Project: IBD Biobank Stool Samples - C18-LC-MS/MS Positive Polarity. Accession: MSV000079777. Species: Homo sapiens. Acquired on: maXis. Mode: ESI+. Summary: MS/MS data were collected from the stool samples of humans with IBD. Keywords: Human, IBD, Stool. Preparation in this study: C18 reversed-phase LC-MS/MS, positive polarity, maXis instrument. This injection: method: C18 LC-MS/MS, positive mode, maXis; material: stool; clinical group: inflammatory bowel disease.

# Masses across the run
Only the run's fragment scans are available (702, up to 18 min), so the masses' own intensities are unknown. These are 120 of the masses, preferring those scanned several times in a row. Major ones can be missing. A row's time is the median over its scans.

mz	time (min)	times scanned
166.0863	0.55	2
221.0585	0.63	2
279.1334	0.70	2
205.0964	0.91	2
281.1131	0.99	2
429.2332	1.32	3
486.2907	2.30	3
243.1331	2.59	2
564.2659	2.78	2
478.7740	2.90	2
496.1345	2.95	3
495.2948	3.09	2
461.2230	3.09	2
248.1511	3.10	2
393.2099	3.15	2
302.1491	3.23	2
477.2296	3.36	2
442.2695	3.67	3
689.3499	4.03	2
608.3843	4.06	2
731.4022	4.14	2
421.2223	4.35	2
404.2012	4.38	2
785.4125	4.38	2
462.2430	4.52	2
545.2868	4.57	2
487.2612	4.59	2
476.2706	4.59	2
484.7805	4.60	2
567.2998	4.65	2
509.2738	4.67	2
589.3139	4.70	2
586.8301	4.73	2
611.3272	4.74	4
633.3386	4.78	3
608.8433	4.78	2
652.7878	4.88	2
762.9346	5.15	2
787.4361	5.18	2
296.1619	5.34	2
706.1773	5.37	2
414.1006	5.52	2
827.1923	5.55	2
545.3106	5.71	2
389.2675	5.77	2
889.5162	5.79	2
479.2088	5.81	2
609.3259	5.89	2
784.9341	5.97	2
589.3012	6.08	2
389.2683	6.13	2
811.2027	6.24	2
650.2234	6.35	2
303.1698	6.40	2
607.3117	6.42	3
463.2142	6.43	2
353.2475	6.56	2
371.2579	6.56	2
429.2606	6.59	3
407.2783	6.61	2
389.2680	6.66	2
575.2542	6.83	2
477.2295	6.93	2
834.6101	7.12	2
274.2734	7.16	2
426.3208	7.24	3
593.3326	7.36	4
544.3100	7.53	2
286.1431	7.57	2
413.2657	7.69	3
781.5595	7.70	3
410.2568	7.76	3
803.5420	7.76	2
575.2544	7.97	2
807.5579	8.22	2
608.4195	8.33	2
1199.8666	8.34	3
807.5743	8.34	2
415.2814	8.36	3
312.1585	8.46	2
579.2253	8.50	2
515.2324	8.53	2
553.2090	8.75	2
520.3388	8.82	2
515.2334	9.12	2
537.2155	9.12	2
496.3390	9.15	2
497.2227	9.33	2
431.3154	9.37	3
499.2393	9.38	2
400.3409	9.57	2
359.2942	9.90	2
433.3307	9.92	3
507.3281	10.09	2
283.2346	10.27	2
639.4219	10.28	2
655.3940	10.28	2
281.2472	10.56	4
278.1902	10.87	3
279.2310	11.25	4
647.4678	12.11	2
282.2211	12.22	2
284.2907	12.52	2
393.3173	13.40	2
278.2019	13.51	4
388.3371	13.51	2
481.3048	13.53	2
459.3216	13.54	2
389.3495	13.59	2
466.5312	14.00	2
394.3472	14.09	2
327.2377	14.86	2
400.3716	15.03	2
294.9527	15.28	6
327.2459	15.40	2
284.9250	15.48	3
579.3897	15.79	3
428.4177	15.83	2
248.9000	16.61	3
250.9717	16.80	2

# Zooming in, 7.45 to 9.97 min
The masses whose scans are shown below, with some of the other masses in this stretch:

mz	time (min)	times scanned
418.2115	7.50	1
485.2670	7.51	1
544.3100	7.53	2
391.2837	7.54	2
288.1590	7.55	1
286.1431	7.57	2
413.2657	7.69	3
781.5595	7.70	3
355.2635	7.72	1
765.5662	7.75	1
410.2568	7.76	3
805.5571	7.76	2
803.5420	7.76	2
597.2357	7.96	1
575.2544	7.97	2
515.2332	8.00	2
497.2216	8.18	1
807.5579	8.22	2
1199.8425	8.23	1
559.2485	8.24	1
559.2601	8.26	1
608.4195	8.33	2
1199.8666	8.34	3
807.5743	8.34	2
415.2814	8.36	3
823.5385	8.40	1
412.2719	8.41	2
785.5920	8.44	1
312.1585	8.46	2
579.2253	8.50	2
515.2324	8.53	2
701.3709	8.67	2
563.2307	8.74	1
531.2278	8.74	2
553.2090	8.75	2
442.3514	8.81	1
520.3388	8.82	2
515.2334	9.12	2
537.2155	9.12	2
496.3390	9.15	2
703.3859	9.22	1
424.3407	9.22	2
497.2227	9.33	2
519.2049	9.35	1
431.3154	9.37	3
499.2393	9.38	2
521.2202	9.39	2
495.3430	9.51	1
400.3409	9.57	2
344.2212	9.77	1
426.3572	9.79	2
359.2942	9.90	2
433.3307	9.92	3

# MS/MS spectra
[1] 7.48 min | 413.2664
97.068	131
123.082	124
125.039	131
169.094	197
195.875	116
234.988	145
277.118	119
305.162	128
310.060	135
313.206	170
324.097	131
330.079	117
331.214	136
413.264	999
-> Ion formula C24H38NaO4+; adduct and structure open. Another ion of the same compound would help confirm this. Much of the strong signal is not assigned to this ion.

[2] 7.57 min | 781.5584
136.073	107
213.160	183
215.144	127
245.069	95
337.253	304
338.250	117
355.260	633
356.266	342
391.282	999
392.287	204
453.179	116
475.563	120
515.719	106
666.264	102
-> Ion formula C48H77O8+; adduct and structure open. Estimated probability 0.93.
Peak assignments:
  391.282: C24H39O4+
  355.260: C24H35O2+
  337.253: C24H33O+

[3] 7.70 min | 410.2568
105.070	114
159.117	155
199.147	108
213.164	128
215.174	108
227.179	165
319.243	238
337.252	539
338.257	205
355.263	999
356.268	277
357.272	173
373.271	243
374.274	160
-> By mass alone: 159.117 C12H15+, 105.070 C8H9+. No formula scored well. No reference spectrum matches.

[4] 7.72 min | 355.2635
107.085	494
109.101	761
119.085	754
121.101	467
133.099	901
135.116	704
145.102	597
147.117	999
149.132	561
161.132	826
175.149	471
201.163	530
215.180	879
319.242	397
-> Ion formula C24H35O2+; adduct and structure open. Estimated probability 1.00. Class: Steroids and steroid derivatives. May be an in-source fragment.
Peak assignments:
  319.242: C24H31+
  215.180: C16H23+
  201.163: C15H21+
  161.132: C12H17+
  149.132: C11H17+
  147.117: C11H15+
  135.116: C10H15+
  121.101: C9H13+
  119.085: C9H11+
  109.101: C8H13+
  107.085: C8H11+

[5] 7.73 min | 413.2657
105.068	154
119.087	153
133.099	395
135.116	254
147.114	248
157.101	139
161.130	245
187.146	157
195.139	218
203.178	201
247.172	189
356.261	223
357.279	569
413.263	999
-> Likely formula C24H38O4 ([M+Na]+, ion C24H38NaO4+).

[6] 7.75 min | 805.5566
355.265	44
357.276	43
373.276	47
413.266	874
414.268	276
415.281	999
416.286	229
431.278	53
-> Ion formula probably C48H78NaO8+. Estimated probability 0.64. Class: Steroids and steroid derivatives.
Peak assignments:
  431.278: C26H39O5+
Chance of each structure for C48H78O8 [M+Na]+:
  CC(CCC(=O)OC1CCC2(C)C(C1)CC(O)C1C2CC(O)C2(C)C(C(C)CCC(=O)O)CCC12)C1CCC2C3CCC4CC(O)CCC4(C)C3CC(O)C12C (0.13)
  CC(CCC(=O)OC1CCC2(C)C(C1)CC(O)C1C2CC(O)C2(C)C(C(C)CCC(=O)O)CCC12)C1CCC2C3C(O)CC4CC(O)CCC4(C)C3CCC12C (0.11)
  none of these (0.76)

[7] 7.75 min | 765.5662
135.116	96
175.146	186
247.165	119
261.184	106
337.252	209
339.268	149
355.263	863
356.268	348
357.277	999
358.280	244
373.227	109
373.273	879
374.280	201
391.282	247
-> Likely formula C48H76O7 ([M+H]+, ion C48H77O7+). Estimated probability 0.72.
Peak assignments:
  391.282: C24H39O4+
  374.280: C24H38O3+•
  373.273: C24H37O3+
  357.277: C24H37O2+
  355.263: C24H35O2+
  339.268: C24H35O+
  337.252: C24H33O+
  261.184: C17H25O2+
  135.116: C10H15+
Chance of each structure:
  CC(CCC(=O)OC1CCC2(C)C(C1)CC(O)C1C2CCC2(C)C(C(C)CCC(=O)O)CCC12)C1CCC2C3C(=O)CC4CC(O)CCC4(C)C3CCC12C as [M+H]+ (0.26)
  CC(CCC(=O)O)C1CCC2C3C(O)CC4CC(OC(=O)CCC(C)C5CCC6C7C(O)CC8CC(O)CCC8(C)C7CC(O)C56C)CCC4(C)C3CCC12C as [M+H-H2O]+ (0.09)
  CC(CCC(=O)OC1CCC2(C)C(CCC3C2CC(O)C2(C)C(C(C)CCC(=O)O)CCC32)C1)C1CCC2C3CCC4CC(O)CCC4(C)C3CC(=O)C12C as [M+H]+ (0.04)
  CC(CCC(=O)O)C1CCC2C3C(O)CC4CC(OC(=O)CCC(C)C5CCC6C7CCC8CC(O)CCC8(C)C7CC(=O)C56C)CCC4(C)C3CCC12C as [M+H]+ (in silico) (0.03)
  none of these (0.58)

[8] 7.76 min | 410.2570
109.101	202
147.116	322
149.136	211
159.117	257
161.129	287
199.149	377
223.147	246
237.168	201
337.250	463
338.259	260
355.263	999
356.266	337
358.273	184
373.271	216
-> By mass alone: 159.117 C12H15+, 147.116 C11H15+, 109.101 C8H13+. No formula scored well. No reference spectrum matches.

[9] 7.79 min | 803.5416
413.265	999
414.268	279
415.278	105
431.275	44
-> Elutes with scan 5, and the two masses fit one molecule, C24H38O4, as [M+Na]+ there and [2M+Na]+ here. That would make the ion C48H76NaO8+.
Peak assignments:
  431.275: C24H40NaO5+

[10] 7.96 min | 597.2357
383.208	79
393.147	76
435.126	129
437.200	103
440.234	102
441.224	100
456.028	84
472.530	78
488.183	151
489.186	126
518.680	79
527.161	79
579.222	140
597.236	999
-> Ion formula C33H35FN2NaO6+; adduct and structure open. Another ion of the same compound would help confirm this.

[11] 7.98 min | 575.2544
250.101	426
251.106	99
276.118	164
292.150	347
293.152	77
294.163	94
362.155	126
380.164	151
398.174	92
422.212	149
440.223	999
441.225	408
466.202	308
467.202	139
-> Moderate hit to para-Hydroxyatorvastatin, CC(C)c1c(C(=O)Nc2ccc(O)cc2)c(-c2ccccc2)c(-c2ccc(F)cc2)n1CCC(O)CC(O)CC(=O)O; C33H35FN2O6 as [M+H]+. The formula is firmer than the structure. The spectrum does not separate it from ortho-Hydroxyatorvastatin (CC(C)c1c(C(=O)Nc2ccccc2O)c(-c2ccccc2)c(-c2ccc(F)cc2)n1CCC(O)CC(O)CC(=O)O).
Peak assignments:
  362.155: C23H21FNO2+
  294.163: C20H21FN+
  292.150: C20H19FN+
  276.118: C19H15FN+
  250.101: C17H13FN+

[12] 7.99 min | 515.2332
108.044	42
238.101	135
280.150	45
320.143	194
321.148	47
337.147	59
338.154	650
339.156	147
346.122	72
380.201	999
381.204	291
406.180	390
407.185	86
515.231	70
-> Likely formula C31H31FN2O4 ([M+H]+, ion C31H32FN2O4+). Estimated probability 0.84.
Peak assignments:
  515.231: precursor
  346.122: C22H17FNO2+
  280.150: C19H19FN+
  238.101: C16H13FN+
  108.044: C6H6NO+
Chance of each structure for C31H31FN2O4 [M+H]+:
  CC(C)c1c(C(=O)Nc2ccc(O)cc2)c(-c2ccccc2)c(-c2ccc(F)cc2)n1CCCCC(=O)O (in silico) (0.16)
  none of these (0.84)

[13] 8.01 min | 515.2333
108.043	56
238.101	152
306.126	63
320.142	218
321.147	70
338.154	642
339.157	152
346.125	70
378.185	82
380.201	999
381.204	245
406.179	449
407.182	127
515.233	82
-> Likely formula C31H31FN2O4 ([M+H]+, ion C31H32FN2O4+). Estimated probability 0.83.
Peak assignments:
  515.233: precursor
  238.101: C16H13FN+
  108.043: C6H6NO+
Chance of each structure for C31H31FN2O4 [M+H]+:
  CC(C)c1c(C(=O)Nc2ccc(O)cc2)c(-c2ccccc2)c(-c2ccc(F)cc2)n1CCCCC(=O)O (in silico) (0.16)
  none of these (0.84)

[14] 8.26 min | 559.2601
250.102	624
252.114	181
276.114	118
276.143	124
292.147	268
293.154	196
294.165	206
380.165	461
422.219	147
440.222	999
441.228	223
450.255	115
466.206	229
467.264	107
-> Likely formula C33H35FN2O5 ([M+H]+, ion C33H36FN2O5+). Estimated probability 0.99. Class: Pyrroles.
Peak assignments:
  466.206: C30H27FN2O2+•
  294.165: C20H21FN+
  292.147: C17H21FO3+•
  250.102: C17H13FN+

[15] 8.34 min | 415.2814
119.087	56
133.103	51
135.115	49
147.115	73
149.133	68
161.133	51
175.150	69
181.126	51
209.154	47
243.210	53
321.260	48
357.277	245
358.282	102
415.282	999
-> Likely ChenoDeoxyCholic acid, CC(CCC(=O)O)C1CCC2C3C(O)CC4CC(O)CCC4(C)C3CCC12C or a close isomer (C24H40O4, [M+Na]+).

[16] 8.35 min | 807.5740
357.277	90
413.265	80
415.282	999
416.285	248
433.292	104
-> Appears at about the same time as scan 15, and together they fit one molecule, C24H40O4, as [M+Na]+ there and [2M+Na]+ here. The ion is then C48H80NaO8+.

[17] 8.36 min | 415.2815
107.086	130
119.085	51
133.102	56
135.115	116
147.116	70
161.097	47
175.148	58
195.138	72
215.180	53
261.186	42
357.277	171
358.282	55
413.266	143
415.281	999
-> Tentatively Hyodeoxycholic acid, CC(CCC(=O)O)C1CCC2C3CC(O)C4CC(O)CCC4(C)C3CCC12C or a related isomer (C24H40O4, [M+Na]+).

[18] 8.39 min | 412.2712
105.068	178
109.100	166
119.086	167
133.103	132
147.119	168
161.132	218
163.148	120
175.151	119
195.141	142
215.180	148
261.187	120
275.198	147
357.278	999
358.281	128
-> By mass alone: 163.148 C12H19+, 161.132 C12H17+, 109.100 C8H13+. No formula scored well. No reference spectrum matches.

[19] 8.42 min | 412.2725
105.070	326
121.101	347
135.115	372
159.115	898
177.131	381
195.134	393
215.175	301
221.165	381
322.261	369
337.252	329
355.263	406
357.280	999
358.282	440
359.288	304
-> By mass alone: 159.115 C12H15+, 121.101 C9H13+, 105.070 C8H9+. No formula scored well. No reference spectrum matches.

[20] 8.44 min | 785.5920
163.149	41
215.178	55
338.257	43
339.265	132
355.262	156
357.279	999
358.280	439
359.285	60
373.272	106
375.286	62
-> Comes out with scan 15, and together they fit one molecule, C24H40O4, as [M+Na]+ there and [2M+H]+ here. The ion is then C48H81O8+.
Peak assignments:
  375.286: C24H39O3+
  373.272: C24H37O3+
  357.279: C24H37O2+
  355.262: C24H35O2+
  339.265: C24H35O+
  215.178: C16H23+

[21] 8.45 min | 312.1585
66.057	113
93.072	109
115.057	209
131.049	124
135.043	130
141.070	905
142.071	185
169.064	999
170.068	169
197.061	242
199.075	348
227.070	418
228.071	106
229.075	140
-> By mass alone: 141.070 C11H9+. Formula candidates: C11H26N3O5S+ 0.12. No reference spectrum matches.

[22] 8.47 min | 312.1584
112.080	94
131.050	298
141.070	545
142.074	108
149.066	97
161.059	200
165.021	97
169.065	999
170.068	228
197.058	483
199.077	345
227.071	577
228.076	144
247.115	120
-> Ion formula C19H22NO3+; adduct and structure open. Estimated probability 1.00. Class: Benzodioxoles.
Peak assignments:
  227.071: C14H11O3+
  197.058: C13H9O2+
  169.065: C12H9O+
  161.059: C10H9O2+
  141.070: C11H9+

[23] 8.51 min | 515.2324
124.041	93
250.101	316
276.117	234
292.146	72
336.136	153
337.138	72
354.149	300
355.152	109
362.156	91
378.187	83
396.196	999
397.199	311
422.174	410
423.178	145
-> Tentatively CC(C)c1c(C(=O)Nc2ccccc2)c(-c2ccccc2)c(-c2ccc(F)cc2)n1CCC(O)CC(=O)O (C31H31FN2O4, [M+H]+). Estimated probability 0.68. Class: Pyrroles.
Peak assignments:
  378.187: C24H25FNO2+
  336.136: C24H18NO+
  276.117: C19H15FN+
  250.101: C17H13FN+
  124.041: C3H7FNO3+
Chance of each structure for C31H31FN2O4 [M+H]+:
  CC(C)c1c(C(=O)Nc2ccccc2)c(-c2ccccc2)c(-c2ccc(F)cc2)n1CCC(O)CC(=O)O (0.68)
  none of these (0.32)

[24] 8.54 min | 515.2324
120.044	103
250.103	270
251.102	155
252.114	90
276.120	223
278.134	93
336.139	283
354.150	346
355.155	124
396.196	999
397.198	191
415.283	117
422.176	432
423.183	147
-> Tentatively CC(C)c1c(C(=O)Nc2ccccc2)c(-c2ccccc2)c(-c2ccc(F)cc2)n1CCC(O)CC(=O)O (C31H31FN2O4, [M+H]+). Estimated probability 0.67. Class: Pyrroles.
Peak assignments:
  354.150: C21H21FNO3+
  336.139: C21H19FNO2+
  278.134: C19H17FN+
  251.102: C12H15N2O4+
  250.103: C17H13FN+
Chance of each structure for C31H31FN2O4 [M+H]+:
  CC(C)c1c(C(=O)Nc2ccccc2)c(-c2ccccc2)c(-c2ccc(F)cc2)n1CCC(O)CC(=O)O (0.67)
  none of these (0.33)

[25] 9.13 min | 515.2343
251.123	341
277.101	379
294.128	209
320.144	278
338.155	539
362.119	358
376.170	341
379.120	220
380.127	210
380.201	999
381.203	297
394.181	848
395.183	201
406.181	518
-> Ion formula probably C31H32FN2O4+. Estimated probability 0.59.
Peak assignments:
  362.119: C22H17FNO3+
  338.155: C21H21FNO2+
  320.144: C21H19FNO+
  251.123: C18H16F+

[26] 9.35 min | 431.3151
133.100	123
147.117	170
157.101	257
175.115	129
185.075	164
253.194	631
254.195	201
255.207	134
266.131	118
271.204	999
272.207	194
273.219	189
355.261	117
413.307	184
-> Ion formula C27H43O4+; adduct and structure open. Estimated probability 0.99.
Peak assignments:
  355.261: C24H35O2+
  271.204: C19H27O+
  253.194: C19H25+
  157.101: C12H13+
  147.117: C11H15+
  133.100: C10H13+

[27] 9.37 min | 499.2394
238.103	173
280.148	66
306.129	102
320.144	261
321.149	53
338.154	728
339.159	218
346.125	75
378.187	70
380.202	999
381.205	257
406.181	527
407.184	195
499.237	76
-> [M+H]+ of C31H31FN2O3, probably CC(C)c1c(C(=O)Nc2ccccc2)c(-c2ccccc2)c(-c2ccc(F)cc2)n1CCCCC(=O)O. Estimated probability 0.73. Class: Pyrroles.
Peak assignments:
  499.237: precursor
  380.202: C24H27FNO2+
  378.187: C24H25FNO2+
  306.129: C20H17FNO+
  280.148: C19H19FN+
  238.103: C16H13FN+
Chance of each structure for C31H31FN2O3 [M+H]+:
  CC(C)c1c(C(=O)Nc2ccccc2)c(-c2ccccc2)c(-c2ccc(F)cc2)n1CCCCC(=O)O (0.73)
  none of these (0.27)

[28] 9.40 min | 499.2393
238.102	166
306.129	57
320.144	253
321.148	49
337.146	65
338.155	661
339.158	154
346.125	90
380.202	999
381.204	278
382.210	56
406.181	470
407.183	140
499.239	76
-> [M+H]+ of C31H31FN2O3, probably CC(C)c1c(C(=O)Nc2ccccc2)c(-c2ccccc2)c(-c2ccc(F)cc2)n1CCCCC(=O)O. Estimated probability 0.74. Class: Pyrroles.
Peak assignments:
  499.239: precursor
  406.181: C25H25FNO3+
  380.202: C24H27FNO2+
  306.129: C20H17FNO+
  238.102: C16H13FN+
Chance of each structure for C31H31FN2O3 [M+H]+:
  CC(C)c1c(C(=O)Nc2ccccc2)c(-c2ccccc2)c(-c2ccc(F)cc2)n1CCCCC(=O)O (0.74)
  none of these (0.26)

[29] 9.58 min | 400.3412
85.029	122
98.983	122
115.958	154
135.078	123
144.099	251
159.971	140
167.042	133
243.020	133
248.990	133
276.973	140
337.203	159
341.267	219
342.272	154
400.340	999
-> Ion formula probably C23H46NO4+. Much of the strong signal is not assigned to this ion.

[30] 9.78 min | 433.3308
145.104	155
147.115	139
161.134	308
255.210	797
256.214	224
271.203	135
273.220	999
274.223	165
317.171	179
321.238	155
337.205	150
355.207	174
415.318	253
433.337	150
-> Ion formula C27H45O4+; adduct and structure open.

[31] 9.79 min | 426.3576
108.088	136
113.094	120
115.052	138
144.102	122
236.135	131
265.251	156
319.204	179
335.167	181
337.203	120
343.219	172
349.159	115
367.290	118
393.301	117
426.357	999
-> Ion formula probably C25H48NO4+. A better scan would help confirm this. Much of the strong signal is not assigned to this ion.

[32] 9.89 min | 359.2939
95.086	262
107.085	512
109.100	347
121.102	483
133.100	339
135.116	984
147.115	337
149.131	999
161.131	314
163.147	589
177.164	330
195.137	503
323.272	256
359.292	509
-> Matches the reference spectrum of Lithocholic acid. Formula C24H40O3, ion [M+H-H2O]+, structure CC(CCC(=O)O)C1CCC2C3CCC4CC(O)CCC4(C)C3CCC12C. Regioisomers cannot be ruled out by MS2. Belongs to Lipids and lipid-like molecules / Steroids and steroid derivatives.
Peak assignments:
  359.292: precursor
  323.272: C24H35+
  195.137: C12H19O2+
  177.164: C13H21+
  163.147: C12H19+
  161.131: C12H17+
  149.131: C11H17+
  135.116: C10H15+
  121.102: C9H13+
  109.100: C8H13+
  107.085: C8H11+
  95.086: C7H11+

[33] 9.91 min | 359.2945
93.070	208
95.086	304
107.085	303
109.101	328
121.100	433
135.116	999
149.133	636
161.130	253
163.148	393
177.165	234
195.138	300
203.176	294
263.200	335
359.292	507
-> Tentatively Lithocholic acid, CC(CCC(=O)O)C1CCC2C3CCC4CC(O)CCC4(C)C3CCC12C or a related isomer (C24H40O3, [M+H-H2O]+). Estimated probability 0.52. Class: Steroids and steroid derivatives.
Peak assignments:
  359.292: precursor
  263.200: C17H27O2+
  195.138: C12H19O2+
  163.148: C12H19+
  149.133: C11H17+
  135.116: C10H15+
  109.101: C8H13+
  107.085: C8H11+
  93.070: C7H9+
Chance of each structure for C24H40O3 [M+H-H2O]+:
  Lithocholic acid, CC(CCC(=O)O)C1CCC2C3CCC4CC(O)CCC4(C)C3CCC12C (0.23)
  CC(CCC(=O)O)C1CCC2C3CCC4CCCC(O)C4(C)C3CCC12C (0.04)
  CC(CCC1CCC2C3CCC4CC(O)CCC4(C)C3CCC12C)C(=O)O (0.03)
  none of these (0.70)

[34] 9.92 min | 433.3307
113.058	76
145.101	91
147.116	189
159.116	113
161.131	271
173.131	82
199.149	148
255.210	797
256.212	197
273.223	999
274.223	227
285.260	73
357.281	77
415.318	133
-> Ion formula C27H45O4+; adduct and structure open. A better scan would help confirm this. Estimated probability 0.96.
Peak assignments:
  415.318: C27H43O3+
  255.210: C19H27+
  199.149: C15H19+
  161.131: C12H17+
  159.116: C12H15+
  147.116: C11H15+
  145.101: C11H13+
Chance of each structure for C27H44O4 [M+H]+:
  CC1COC(C2(O)OC3CC4C5CCC6CC(O)CCC6(C)C5CCC4(C)C3C2C)C1 (0.14)
  CC1COC2(OC3CC4C5CCC6CC(O)CCC6(C)C5CCC4(C)C3C2C)C(O)C1 (0.10)
  Barbourgenin, CC1C2C(CC3C4CCC5CC(O)CCC5(C)C4CCC32C)OC12CCC(CO)CO2 (0.10)
  CC1COC2(OC3CC4C5CCC6CC(O)CCC6(C)C5CCC4(C)C3C2C)C1CO (0.05)
  none of these (0.61)

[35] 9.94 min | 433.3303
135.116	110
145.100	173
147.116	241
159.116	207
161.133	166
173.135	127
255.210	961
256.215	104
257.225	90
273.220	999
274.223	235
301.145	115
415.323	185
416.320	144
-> Likely formula C27H44O4 ([M+H]+, ion C27H45O4+). Estimated probability 0.93.
Peak assignments:
  273.220: C19H29O+
  257.225: C19H29+
  255.210: C19H27+
  161.133: C12H17+
  159.116: C12H15+
  147.116: C11H15+
  145.100: C11H13+
  135.116: C10H15+

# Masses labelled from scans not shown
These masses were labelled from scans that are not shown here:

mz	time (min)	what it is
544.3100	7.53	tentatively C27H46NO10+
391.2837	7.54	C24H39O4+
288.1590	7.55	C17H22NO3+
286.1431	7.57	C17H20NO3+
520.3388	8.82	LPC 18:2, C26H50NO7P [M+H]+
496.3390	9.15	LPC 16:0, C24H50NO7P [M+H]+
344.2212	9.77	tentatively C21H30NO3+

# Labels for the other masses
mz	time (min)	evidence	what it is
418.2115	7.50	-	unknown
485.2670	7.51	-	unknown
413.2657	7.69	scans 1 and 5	probably C24H38O4 [M+Na]+
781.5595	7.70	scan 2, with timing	probably [2M+H]+ of the molecule that gives 413.2657 (C24H38O4)
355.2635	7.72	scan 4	C24H35O2+
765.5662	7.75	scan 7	probably C48H76O7 [M+H]+
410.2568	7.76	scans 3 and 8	unknown
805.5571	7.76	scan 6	tentatively C48H78NaO8+
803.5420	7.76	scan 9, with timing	probably [2M+Na]+ of the molecule that gives 413.2657 (C24H38O4)
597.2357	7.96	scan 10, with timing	probably [M+Na]+ of the molecule that gives 575.2544 (tentatively para-Hydroxyatorvastatin or an isomer)
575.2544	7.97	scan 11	tentatively para-Hydroxyatorvastatin or an isomer, C33H35FN2O6 [M+H]+
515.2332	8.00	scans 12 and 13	probably C31H31FN2O4 [M+H]+
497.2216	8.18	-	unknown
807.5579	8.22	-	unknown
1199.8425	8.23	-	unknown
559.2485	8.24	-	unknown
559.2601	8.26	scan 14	probably C33H35FN2O5 [M+H]+
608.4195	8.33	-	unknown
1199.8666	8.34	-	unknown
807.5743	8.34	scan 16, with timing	probably [2M+Na]+ of the molecule that gives 415.2814 (likely ChenoDeoxyCholic acid or an isomer)
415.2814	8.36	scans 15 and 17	likely ChenoDeoxyCholic acid or an isomer, C24H40O4 [M+Na]+
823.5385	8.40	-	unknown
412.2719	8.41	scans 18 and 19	unknown
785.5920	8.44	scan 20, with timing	probably [2M+H]+ of the molecule that gives 415.2814 (likely ChenoDeoxyCholic acid or an isomer)
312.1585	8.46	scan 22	C19H22NO3+
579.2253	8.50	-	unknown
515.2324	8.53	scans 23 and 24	tentatively CC(C)c1c(C(=O)Nc2ccccc2)c(-c2ccccc2)c(-c2ccc(F)cc2)n1CCC(O)CC(=O)O, C31H31FN2O4 [M+H]+
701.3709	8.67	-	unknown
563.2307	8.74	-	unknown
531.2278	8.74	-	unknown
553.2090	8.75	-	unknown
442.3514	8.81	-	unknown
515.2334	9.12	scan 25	tentatively C31H32FN2O4+
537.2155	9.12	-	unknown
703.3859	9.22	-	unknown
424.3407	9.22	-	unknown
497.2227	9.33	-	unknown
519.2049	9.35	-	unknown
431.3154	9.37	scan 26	C27H43O4+
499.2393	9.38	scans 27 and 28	likely CC(C)c1c(C(=O)Nc2ccccc2)c(-c2ccccc2)c(-c2ccc(F)cc2)n1CCCCC(=O)O, C31H31FN2O3 [M+H]+
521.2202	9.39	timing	probably [M+Na]+ of the molecule that gives 499.2393 (C31H31FN2O3)
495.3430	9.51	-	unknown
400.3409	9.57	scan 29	tentatively C23H46NO4+ (the spectrum may be mixed)
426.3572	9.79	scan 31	tentatively C25H48NO4+ (the spectrum may be mixed)
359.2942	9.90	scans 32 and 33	putatively Lithocholic acid, C24H40O3 [M+H-H2O]+
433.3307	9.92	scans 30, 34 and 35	probably C27H44O4 [M+H]+

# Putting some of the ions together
- At 7.69 min, 3 masses probably come from one molecule, C24H38O4: 413.2657 [M+Na]+, 781.5595 [2M+H]+ and 803.5420 [2M+Na]+.
- At 7.97 min, 2 masses probably come from one molecule, tentatively para-Hydroxyatorvastatin or an isomer (C33H35FN2O6): 575.2544 [M+H]+ and 597.2357 [M+Na]+.
- At 8.36 min, 3 masses probably come from one molecule, likely ChenoDeoxyCholic acid or an isomer (C24H40O4): 415.2814 [M+Na]+, 785.5920 [2M+H]+ and 807.5743 [2M+Na]+.
- At 9.38 min, 2 masses probably come from one molecule, likely CC(C)c1c(C(=O)Nc2ccccc2)c(-c2ccccc2)c(-c2ccc(F)cc2)n1CCCCC(=O)O (C31H31FN2O3): 499.2393 [M+H]+ and 521.2202 [M+Na]+.